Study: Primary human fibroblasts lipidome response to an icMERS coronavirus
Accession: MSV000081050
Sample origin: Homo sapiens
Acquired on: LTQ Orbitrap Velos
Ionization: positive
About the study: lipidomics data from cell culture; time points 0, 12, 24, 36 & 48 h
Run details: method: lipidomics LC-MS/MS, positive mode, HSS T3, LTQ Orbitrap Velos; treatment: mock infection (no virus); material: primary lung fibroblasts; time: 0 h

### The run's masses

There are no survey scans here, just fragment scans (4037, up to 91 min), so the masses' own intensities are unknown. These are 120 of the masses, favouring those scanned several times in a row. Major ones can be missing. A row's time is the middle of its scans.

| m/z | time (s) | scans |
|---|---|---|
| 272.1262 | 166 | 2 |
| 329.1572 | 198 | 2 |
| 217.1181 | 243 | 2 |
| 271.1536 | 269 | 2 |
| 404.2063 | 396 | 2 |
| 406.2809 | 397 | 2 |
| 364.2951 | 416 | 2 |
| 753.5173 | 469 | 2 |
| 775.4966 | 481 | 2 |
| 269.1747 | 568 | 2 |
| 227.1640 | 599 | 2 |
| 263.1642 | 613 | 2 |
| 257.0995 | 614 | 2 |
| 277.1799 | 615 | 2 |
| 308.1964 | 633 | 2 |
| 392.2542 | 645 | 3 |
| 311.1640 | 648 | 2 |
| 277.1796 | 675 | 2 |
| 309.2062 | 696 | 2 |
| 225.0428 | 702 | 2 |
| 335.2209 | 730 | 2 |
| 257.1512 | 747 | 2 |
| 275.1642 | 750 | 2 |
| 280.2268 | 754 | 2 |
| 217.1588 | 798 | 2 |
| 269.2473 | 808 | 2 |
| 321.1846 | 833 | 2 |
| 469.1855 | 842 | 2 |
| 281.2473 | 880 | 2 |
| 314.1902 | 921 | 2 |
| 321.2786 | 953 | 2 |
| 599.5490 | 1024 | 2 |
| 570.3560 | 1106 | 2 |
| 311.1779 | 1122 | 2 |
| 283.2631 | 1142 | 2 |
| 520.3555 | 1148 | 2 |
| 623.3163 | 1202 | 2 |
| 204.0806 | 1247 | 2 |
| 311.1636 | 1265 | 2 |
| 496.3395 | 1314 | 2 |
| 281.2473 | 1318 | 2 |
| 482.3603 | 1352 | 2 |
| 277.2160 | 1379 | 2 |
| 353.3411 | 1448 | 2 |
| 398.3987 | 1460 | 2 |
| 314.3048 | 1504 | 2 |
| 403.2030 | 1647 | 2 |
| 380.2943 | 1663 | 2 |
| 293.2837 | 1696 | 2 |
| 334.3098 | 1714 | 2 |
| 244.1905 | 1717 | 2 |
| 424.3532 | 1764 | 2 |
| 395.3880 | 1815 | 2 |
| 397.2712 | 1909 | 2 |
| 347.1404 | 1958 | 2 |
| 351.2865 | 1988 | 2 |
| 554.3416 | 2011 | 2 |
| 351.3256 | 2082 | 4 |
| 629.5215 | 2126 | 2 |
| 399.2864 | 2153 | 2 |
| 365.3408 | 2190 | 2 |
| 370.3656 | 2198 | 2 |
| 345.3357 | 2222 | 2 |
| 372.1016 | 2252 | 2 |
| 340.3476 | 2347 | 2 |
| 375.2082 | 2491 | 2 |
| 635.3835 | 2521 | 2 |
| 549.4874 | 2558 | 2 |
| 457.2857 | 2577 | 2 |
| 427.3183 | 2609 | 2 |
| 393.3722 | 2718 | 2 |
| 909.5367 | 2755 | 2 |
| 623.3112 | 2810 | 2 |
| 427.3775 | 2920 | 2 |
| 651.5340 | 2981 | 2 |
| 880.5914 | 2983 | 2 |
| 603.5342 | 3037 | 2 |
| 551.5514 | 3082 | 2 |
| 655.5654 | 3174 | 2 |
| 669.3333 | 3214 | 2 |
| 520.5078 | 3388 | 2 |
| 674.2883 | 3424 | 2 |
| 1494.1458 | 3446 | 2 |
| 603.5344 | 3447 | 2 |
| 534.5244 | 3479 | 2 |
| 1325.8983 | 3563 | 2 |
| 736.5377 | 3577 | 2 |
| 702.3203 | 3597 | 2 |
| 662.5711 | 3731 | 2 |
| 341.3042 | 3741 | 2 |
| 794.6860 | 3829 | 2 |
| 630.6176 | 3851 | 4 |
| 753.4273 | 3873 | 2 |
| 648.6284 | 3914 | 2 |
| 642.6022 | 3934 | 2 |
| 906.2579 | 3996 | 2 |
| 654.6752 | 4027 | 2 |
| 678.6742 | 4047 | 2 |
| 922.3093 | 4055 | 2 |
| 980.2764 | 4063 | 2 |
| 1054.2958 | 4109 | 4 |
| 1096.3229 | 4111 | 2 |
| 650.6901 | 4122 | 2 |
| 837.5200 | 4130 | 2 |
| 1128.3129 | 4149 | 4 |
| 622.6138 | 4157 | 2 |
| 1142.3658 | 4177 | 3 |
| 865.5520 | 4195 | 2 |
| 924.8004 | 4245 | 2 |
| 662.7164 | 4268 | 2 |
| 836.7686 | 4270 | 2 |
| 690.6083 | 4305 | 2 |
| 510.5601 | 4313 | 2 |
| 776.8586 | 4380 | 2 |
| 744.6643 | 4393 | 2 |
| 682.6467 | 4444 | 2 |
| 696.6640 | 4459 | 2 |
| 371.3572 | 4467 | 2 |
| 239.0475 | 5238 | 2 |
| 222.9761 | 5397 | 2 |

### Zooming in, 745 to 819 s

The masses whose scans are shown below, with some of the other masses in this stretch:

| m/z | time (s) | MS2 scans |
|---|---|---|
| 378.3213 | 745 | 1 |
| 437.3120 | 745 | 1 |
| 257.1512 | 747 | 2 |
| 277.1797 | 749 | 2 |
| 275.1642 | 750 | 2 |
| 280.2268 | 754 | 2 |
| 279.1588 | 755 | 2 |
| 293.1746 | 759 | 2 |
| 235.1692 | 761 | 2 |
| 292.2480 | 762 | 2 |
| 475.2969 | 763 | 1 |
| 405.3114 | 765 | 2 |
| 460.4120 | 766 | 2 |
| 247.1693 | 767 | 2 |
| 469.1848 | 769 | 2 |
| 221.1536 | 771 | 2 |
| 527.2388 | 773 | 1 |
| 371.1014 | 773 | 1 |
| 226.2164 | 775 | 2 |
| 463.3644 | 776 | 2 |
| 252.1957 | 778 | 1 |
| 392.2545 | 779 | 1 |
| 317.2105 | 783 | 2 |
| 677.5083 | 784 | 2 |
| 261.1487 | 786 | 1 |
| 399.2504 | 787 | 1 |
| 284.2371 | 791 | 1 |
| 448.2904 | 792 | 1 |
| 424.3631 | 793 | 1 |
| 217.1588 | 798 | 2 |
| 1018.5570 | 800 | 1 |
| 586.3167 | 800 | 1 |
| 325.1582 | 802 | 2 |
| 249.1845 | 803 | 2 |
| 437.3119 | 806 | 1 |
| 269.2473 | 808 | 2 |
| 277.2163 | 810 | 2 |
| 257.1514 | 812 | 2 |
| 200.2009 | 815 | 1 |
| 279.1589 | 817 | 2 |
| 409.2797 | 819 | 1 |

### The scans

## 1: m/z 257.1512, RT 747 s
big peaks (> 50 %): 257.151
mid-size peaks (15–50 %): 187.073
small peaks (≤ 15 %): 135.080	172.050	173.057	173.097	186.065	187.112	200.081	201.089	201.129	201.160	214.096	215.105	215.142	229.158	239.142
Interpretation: C15H22NaO2+; most likely C15H22O2 as [M+Na]+. No structure assigned. This ion alone may not settle the call. Estimated probability 0.90.
Fragment ions:
m/z 257.151 precursor
m/z 215.142 C15H19O+
m/z 215.105 C12H16NaO2+ loss of C3H6
m/z 201.089 C11H14NaO2+ loss of C4H8
m/z 200.081 C11H13NaO2+•
m/z 187.112 C13H15O+
m/z 187.073 C10H12NaO2+ loss of C5H10
m/z 186.065 C10H11NaO2+•
m/z 173.057 C9H10NaO2+ loss of C6H12
m/z 172.050 C9H9NaO2+•
m/z 135.080 C9H11O+

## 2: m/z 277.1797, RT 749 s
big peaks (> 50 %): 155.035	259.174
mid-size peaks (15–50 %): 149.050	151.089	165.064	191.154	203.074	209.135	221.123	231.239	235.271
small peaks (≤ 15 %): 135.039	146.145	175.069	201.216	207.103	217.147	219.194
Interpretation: The ion is C17H25O3+. A better scan would help confirm this. Much of the strong signal is not assigned to this ion.

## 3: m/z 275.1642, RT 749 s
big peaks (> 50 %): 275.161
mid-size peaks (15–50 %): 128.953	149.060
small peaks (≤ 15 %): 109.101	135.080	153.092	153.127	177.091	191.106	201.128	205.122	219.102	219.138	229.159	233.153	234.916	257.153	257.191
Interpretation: Losses from the precursor: H2O to 257.153, C2H2O to 233.153, CH2O2 to 229.159. Low-mass fragments fit 135.080 C9H11O+, 109.101 C8H13+. No formula scored well. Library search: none.

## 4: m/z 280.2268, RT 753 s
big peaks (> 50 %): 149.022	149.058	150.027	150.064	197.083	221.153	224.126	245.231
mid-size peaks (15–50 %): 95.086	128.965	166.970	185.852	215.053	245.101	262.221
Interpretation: Ion formula probably C17H30NO2+.

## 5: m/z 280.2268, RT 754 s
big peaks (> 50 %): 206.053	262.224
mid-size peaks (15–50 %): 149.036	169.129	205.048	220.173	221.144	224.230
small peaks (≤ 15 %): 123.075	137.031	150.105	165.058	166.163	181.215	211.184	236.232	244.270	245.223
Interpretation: Ion formula probably C17H30NO2+. Much of the strong signal is not assigned to this ion.

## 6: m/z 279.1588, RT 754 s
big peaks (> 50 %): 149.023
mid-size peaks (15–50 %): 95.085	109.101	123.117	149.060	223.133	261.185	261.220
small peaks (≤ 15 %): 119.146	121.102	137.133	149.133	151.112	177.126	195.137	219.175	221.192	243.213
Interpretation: C16H23O4+; most likely C16H22O4 as [M+H]+. No structure assigned. Estimated probability 0.85. Likely class: Benzene and substituted derivatives.
Fragment ions:
m/z 223.133 C13H19O3+ loss of C3H4O
m/z 195.137 C12H19O2+ loss of C4H4O2
m/z 151.112 C10H15O+
m/z 149.133 C11H17+
m/z 149.060 C9H9O2+
m/z 149.023 C8H5O3+
m/z 137.133 C10H17+
m/z 123.117 C9H15+
m/z 121.102 C9H13+
m/z 109.101 C8H13+
m/z 95.085 C7H11+
Candidates for C16H22O4 [M+H]+, with the chance of each:
Dibutyl phthalate, CCCCOC(=O)c1ccccc1C(=O)OCCCC: 13%
Octyl hydrogen phthalate, CCCCCCCCOC(=O)c1ccccc1C(=O)O: 3%
something else: 84%

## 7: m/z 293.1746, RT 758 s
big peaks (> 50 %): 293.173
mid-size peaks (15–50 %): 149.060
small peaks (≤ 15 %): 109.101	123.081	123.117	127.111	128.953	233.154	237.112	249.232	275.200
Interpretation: Losses from the precursor: C4H8 to 237.112. Ranked ion formulas (unconfirmed): C17H25O4+, score 0.67. The first would be C17H24O4 as [M+H]+. Under C17H25O4+: assigned product ions: 237.112 C13H17O4+, 233.154 C15H21O2+, 149.060 C9H9O2+, 127.111 C8H15O+, 123.117 C9H15+, 123.081 C8H11O+, 109.101 C8H13+. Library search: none.

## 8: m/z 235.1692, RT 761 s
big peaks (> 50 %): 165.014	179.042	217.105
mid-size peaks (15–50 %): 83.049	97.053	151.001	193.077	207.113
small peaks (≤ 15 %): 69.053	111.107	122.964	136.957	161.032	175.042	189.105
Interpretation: The ion is C15H23O2+. A better scan would help confirm this. Much of the strong signal is not assigned to this ion.

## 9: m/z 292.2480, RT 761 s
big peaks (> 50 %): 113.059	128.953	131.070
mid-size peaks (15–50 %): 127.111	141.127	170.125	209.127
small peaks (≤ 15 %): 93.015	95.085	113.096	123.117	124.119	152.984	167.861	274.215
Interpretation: No formula scored well. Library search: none.

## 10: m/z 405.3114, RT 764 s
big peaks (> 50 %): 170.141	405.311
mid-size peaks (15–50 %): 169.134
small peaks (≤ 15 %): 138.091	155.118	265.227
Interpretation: Ranked ion formulas (unconfirmed): C24H41N2O3+, score 0.72. The first would be C24H40N2O3 as [M+H]+. Under C24H41N2O3+: fragment formulas: 265.227 C16H29N2O+, 169.134 C9H17N2O+, 155.118 C8H15N2O+, 138.091 C8H12NO+. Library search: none.

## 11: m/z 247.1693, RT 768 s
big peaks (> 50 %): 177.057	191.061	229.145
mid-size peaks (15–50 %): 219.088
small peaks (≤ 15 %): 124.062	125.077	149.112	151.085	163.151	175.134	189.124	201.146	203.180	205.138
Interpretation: The ion is C16H23O2+. A better scan would help confirm this. Much of the strong signal is not assigned to this ion.

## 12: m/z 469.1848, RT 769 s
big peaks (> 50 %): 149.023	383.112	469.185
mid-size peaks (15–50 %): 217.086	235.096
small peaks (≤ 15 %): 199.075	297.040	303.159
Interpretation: Ion formula probably C26H29O8+. Estimated probability 0.66.
Fragment ions:
m/z 469.185 precursor
m/z 383.112 C21H19O7+ loss of C5H10O
m/z 303.159 C18H23O4+
m/z 297.040 C16H9O6+
m/z 235.096 C13H15O4+
m/z 217.086 C13H13O3+
m/z 199.075 C13H11O2+
m/z 149.023 C8H5O3+

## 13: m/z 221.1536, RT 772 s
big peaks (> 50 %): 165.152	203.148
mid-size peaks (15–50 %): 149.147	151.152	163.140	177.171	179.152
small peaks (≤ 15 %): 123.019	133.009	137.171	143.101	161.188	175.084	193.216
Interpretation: The ion is C14H21O2+. A better scan would help confirm this. Much of the strong signal is not assigned to this ion.

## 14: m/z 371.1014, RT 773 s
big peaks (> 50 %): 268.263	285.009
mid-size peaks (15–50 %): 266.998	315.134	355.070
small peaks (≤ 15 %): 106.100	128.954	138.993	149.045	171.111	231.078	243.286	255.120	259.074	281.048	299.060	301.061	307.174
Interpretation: Likely siloxane background ion. Estimated probability 0.95.

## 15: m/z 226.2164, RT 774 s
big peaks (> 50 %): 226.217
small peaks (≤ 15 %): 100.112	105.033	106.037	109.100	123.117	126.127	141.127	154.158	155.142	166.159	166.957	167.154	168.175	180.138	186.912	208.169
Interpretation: Ion formula probably C14H28NO+. This ion alone may not settle the call. Estimated probability 0.79.
Fragment ions:
m/z 226.217 precursor
m/z 168.175 C11H22N+ loss of C3H6O
m/z 166.159 C11H20N+ loss of C3H8O
m/z 155.142 C10H19O+ loss of C4H9N
m/z 154.158 C10H20N+ loss of C4H8O
m/z 141.127 C9H17O+ loss of C5H11N
m/z 123.117 C9H15+
m/z 109.100 C8H13+

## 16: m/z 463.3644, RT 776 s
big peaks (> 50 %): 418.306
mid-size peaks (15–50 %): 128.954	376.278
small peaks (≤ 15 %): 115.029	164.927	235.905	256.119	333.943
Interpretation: Losses from the precursor: C2H7N to 418.306. Ranked ion formulas (unconfirmed): C26H47N4O3+, score 0.13. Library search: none.

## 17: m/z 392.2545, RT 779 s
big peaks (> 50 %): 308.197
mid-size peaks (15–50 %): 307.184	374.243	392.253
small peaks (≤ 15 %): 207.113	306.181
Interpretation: C21H34N3O4+; most likely C21H33N3O4 as [M+H]+. No structure assigned. Estimated probability 0.97. Likely class: Benzene and substituted derivatives.
Fragment ions:
m/z 392.253 precursor
m/z 374.243 C21H32N3O3+ loss of H2O
m/z 308.197 C16H26N3O3+ loss of C5H8O
m/z 306.181 C16H24N3O3+ loss of C5H10O
m/z 207.113 C11H15N2O2+
Candidates for C21H33N3O4 [M+H]+, with the chance of each:
CC(C)(C)C(=O)Nc1cc(NC(=O)C(C)(C)C)c(O)c(NC(=O)C(C)(C)C)c1 (in silico): 4%
CC(C)CC(=O)Nc1cc(NC(=O)CC(C)C)c(O)c(NC(=O)CC(C)C)c1 (in silico): 4%
CCCCC(=O)Nc1cc(NC(=O)CCCC)c(O)c(NC(=O)CCCC)c1 (in silico): 3%
something else: 89%

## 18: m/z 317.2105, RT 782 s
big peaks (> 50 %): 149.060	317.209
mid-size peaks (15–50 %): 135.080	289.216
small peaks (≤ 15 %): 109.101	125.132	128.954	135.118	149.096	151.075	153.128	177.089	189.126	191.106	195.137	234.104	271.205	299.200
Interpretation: The ion is C20H29O3+. Estimated probability 0.99.
Fragment ions:
m/z 317.209 precursor
m/z 299.200 C20H27O2+ loss of H2O
m/z 289.216 C19H29O2+ loss of CO
m/z 271.205 C19H27O+ loss of CH2O2
m/z 195.137 C12H19O2+
m/z 191.106 C12H15O2+
m/z 189.126 C13H17O+
m/z 153.128 C10H17O+
m/z 151.075 C9H11O2+
m/z 149.096 C10H13O+
m/z 149.060 C9H9O2+
m/z 135.118 C10H15+
m/z 135.080 C9H11O+
m/z 125.132 C9H17+
m/z 109.101 C8H13+

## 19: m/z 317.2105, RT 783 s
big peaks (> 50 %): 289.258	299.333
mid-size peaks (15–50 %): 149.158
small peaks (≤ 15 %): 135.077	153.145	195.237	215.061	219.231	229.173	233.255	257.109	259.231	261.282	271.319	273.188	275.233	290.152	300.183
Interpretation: The ion is C20H29O3+. A better scan would help confirm this. Much of the strong signal is not assigned to this ion.

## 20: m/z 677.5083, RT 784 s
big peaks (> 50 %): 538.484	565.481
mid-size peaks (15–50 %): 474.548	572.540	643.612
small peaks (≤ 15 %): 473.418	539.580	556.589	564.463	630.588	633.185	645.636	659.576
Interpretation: Ranked ion formulas (unconfirmed): C39H69N2O7+, score 0.32. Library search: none.

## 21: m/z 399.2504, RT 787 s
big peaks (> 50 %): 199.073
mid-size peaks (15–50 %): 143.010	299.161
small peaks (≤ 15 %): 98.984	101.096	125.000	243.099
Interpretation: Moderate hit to Tri(butoxyethyl)phosphate, CCCCOCCOP(=O)(OCCOCCCC)OCCOCCCC; C18H39O7P as [M+H]+. The formula is firmer than the structure. Class: Organic acids and derivatives > Organic phosphoric acids and derivatives.
Fragment ions:
m/z 299.161 C12H28O6P+
m/z 243.099 C8H20O6P+
m/z 199.073 C6H16O5P+
m/z 143.010 C2H8O5P+
m/z 125.000 C2H6O4P+
m/z 101.096 C6H13O+
m/z 98.984 H4O4P+

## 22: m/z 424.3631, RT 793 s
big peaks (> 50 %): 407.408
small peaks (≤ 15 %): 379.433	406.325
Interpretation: The ion is C22H50NO6+. A better scan would help confirm this. Much of the strong signal is not assigned to this ion.

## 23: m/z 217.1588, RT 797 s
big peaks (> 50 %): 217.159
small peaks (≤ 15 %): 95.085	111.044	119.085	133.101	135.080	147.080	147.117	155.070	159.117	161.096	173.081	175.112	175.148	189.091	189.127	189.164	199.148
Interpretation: The ion is C15H21O+. Estimated probability 0.97.
Fragment ions:
m/z 217.159 precursor
m/z 199.148 C15H19+ loss of H2O
m/z 189.164 C14H21+ loss of CO
m/z 189.127 C13H17O+ loss of C2H4
m/z 175.148 C13H19+ loss of C2H2O
m/z 175.112 C12H15O+ loss of C3H6
m/z 161.096 C11H13O+ loss of C4H8
m/z 159.117 C12H15+ loss of C3H6O
m/z 147.117 C11H15+ loss of C4H6O
m/z 147.080 C10H11O+ loss of C5H10
m/z 135.080 C9H11O+ loss of C6H10
m/z 133.101 C10H13+ loss of C5H8O
m/z 119.085 C9H11+ loss of C6H10O
m/z 95.085 C7H11+

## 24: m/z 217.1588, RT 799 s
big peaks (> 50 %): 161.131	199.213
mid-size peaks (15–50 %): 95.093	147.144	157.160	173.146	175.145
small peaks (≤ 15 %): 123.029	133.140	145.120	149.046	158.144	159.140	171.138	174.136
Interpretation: The ion is C15H21O+. A better scan would help confirm this. Much of the strong signal is not assigned to this ion.

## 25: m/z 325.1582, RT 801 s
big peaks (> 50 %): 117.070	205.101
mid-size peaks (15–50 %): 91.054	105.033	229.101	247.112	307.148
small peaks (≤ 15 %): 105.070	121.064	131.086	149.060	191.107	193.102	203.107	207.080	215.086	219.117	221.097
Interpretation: The ion is C24H21O+. Estimated probability 0.95.
Fragment ions:
m/z 307.148 C24H19+ loss of H2O
m/z 247.112 C18H15O+ loss of C6H6
m/z 229.101 C18H13+ loss of C6H8O
m/z 221.097 C16H13O+
m/z 219.117 C17H15+
m/z 215.086 C17H11+
m/z 207.080 C15H11O+
m/z 205.101 C16H13+
m/z 193.102 C15H13+
m/z 131.086 C10H11+
m/z 121.064 C8H9O+
m/z 117.070 C9H9+
m/z 105.070 C8H9+
m/z 105.033 C7H5O+
m/z 91.054 C7H7+

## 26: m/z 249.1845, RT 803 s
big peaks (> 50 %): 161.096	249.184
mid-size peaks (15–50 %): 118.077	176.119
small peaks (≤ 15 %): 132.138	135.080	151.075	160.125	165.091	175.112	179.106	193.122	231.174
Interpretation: The ion is C16H25O2+. Estimated probability 1.00.
Fragment ions:
m/z 249.184 precursor
m/z 231.174 C16H23O+ loss of H2O
m/z 193.122 C12H17O2+ loss of C4H8
m/z 179.106 C11H15O2+ loss of C5H10
m/z 176.119 C12H16O+•
m/z 175.112 C12H15O+ loss of C4H10O
m/z 165.091 C10H13O2+ loss of C6H12
m/z 161.096 C11H13O+ loss of C5H12O
m/z 160.125 C12H16+•
m/z 151.075 C9H11O2+ loss of C7H14
m/z 135.080 C9H11O+
m/z 118.077 C9H10+•

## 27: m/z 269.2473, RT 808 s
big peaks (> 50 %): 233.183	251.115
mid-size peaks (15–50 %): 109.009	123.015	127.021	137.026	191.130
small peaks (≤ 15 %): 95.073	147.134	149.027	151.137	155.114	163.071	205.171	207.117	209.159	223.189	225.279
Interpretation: The ion is C17H33O2+. A better scan would help confirm this. Much of the strong signal is not assigned to this ion.

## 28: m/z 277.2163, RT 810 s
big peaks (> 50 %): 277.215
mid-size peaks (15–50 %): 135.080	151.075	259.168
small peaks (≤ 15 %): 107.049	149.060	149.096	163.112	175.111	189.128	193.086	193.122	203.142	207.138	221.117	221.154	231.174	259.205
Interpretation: The ion is C18H29O2+. Estimated probability 0.96.
Fragment ions:
m/z 277.215 precursor
m/z 259.205 C18H27O+ loss of H2O
m/z 231.174 C16H23O+ loss of C2H6O
m/z 221.154 C14H21O2+ loss of C4H8
m/z 207.138 C13H19O2+ loss of C5H10
m/z 203.142 C14H19O+ loss of C4H10O
m/z 193.122 C12H17O2+ loss of C6H12
m/z 189.128 C13H17O+ loss of C5H12O
m/z 175.111 C12H15O+
m/z 163.112 C11H15O+
m/z 151.075 C9H11O2+
m/z 149.096 C10H13O+
m/z 149.060 C9H9O2+
m/z 135.080 C9H11O+
m/z 107.049 C7H7O+

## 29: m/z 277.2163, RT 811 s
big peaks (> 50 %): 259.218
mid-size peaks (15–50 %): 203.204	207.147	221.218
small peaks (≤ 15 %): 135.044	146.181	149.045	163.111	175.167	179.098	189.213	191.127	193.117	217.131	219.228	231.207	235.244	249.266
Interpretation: The ion is C18H29O2+. A better scan would help confirm this. Much of the strong signal is not assigned to this ion.

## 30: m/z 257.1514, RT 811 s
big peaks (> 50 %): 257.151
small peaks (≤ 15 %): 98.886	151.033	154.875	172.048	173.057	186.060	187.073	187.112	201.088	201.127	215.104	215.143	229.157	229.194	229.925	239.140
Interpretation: Ion formula probably C15H22NaO2+. Estimated probability 0.51.
Fragment ions:
m/z 257.151 precursor
m/z 239.140 C15H20NaO+ loss of H2O
m/z 229.157 C14H22NaO+ loss of CO
m/z 215.143 C15H19O+
m/z 215.104 C12H16NaO2+ loss of C3H6
m/z 201.127 C14H17O+
m/z 201.088 C11H14NaO2+ loss of C4H8
m/z 187.112 C13H15O+
m/z 187.073 C10H12NaO2+ loss of C5H10
m/z 173.057 C9H10NaO2+ loss of C6H12
m/z 172.048 C9H9NaO2+•

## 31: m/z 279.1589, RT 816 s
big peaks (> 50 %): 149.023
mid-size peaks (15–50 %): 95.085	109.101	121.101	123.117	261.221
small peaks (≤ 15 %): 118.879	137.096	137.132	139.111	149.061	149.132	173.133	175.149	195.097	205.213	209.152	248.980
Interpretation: C16H23O4+; most likely C16H22O4 as [M+H]+. No structure assigned. Estimated probability 0.92. Likely class: Benzene and substituted derivatives.
Fragment ions:
m/z 173.133 C13H17+
m/z 149.132 C11H17+
m/z 149.023 C8H5O3+
m/z 139.111 C9H15O+
m/z 137.132 C10H17+
m/z 137.096 C9H13O+
m/z 123.117 C9H15+
m/z 121.101 C9H13+
m/z 109.101 C8H13+
m/z 95.085 C7H11+

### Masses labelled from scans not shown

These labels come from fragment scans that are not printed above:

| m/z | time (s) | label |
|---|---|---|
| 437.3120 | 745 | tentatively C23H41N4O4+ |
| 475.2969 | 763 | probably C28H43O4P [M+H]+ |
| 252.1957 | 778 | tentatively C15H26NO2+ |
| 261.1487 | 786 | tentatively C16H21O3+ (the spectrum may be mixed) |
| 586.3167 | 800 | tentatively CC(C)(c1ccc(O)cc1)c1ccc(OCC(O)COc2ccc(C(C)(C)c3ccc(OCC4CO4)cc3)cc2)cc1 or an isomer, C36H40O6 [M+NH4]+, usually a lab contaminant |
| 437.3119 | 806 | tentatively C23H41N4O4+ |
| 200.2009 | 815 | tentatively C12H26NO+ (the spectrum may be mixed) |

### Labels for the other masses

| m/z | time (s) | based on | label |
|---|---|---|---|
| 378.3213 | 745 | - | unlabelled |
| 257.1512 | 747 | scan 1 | probably C15H22O2 [M+Na]+ |
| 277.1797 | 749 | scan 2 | probably C17H25O3+ (the spectrum may be mixed) |
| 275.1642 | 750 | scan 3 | unlabelled |
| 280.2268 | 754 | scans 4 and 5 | tentatively C17H30NO2+ |
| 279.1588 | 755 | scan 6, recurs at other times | probably C16H22O4 [M+H]+ (perhaps background, or a peak's tail) |
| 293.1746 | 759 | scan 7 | unlabelled |
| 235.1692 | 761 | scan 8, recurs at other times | probably C15H23O2+ (the spectrum may be mixed) (perhaps background, or a peak's tail) |
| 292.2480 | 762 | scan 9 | unlabelled |
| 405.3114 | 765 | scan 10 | unlabelled |
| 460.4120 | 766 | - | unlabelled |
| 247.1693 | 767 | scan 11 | probably C16H23O2+ (the spectrum may be mixed) |
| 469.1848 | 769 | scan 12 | tentatively C26H29O8+ |
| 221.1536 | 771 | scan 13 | probably C14H21O2+ (the spectrum may be mixed) |
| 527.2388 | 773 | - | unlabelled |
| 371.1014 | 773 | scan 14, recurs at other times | probably a siloxane background ion (perhaps background, or a peak's tail) |
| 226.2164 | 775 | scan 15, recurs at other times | tentatively C14H28NO+ (perhaps background, or a peak's tail) |
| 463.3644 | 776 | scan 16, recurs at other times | unlabelled (perhaps background, or a peak's tail) |
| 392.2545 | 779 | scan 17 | probably C21H33N3O4 [M+H]+ |
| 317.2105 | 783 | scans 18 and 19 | C20H29O3+ |
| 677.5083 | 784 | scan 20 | unlabelled |
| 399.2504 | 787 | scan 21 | tentatively Tri(butoxyethyl)phosphate or an isomer, C18H39O7P [M+H]+, usually a lab contaminant |
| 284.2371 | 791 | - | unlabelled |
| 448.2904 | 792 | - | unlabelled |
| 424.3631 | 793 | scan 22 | probably C22H50NO6+ (the spectrum may be mixed) |
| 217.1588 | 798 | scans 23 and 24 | C15H21O+ |
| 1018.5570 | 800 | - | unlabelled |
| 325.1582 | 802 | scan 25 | C24H21O+ |
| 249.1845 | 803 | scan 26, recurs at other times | C16H25O2+ (perhaps background, or a peak's tail) |
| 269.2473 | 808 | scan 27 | probably C17H33O2+ (the spectrum may be mixed) |
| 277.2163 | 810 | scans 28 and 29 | C18H29O2+ |
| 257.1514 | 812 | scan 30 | tentatively C15H22NaO2+ |
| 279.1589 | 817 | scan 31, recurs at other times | probably C16H22O4 [M+H]+ (perhaps background, or a peak's tail) |
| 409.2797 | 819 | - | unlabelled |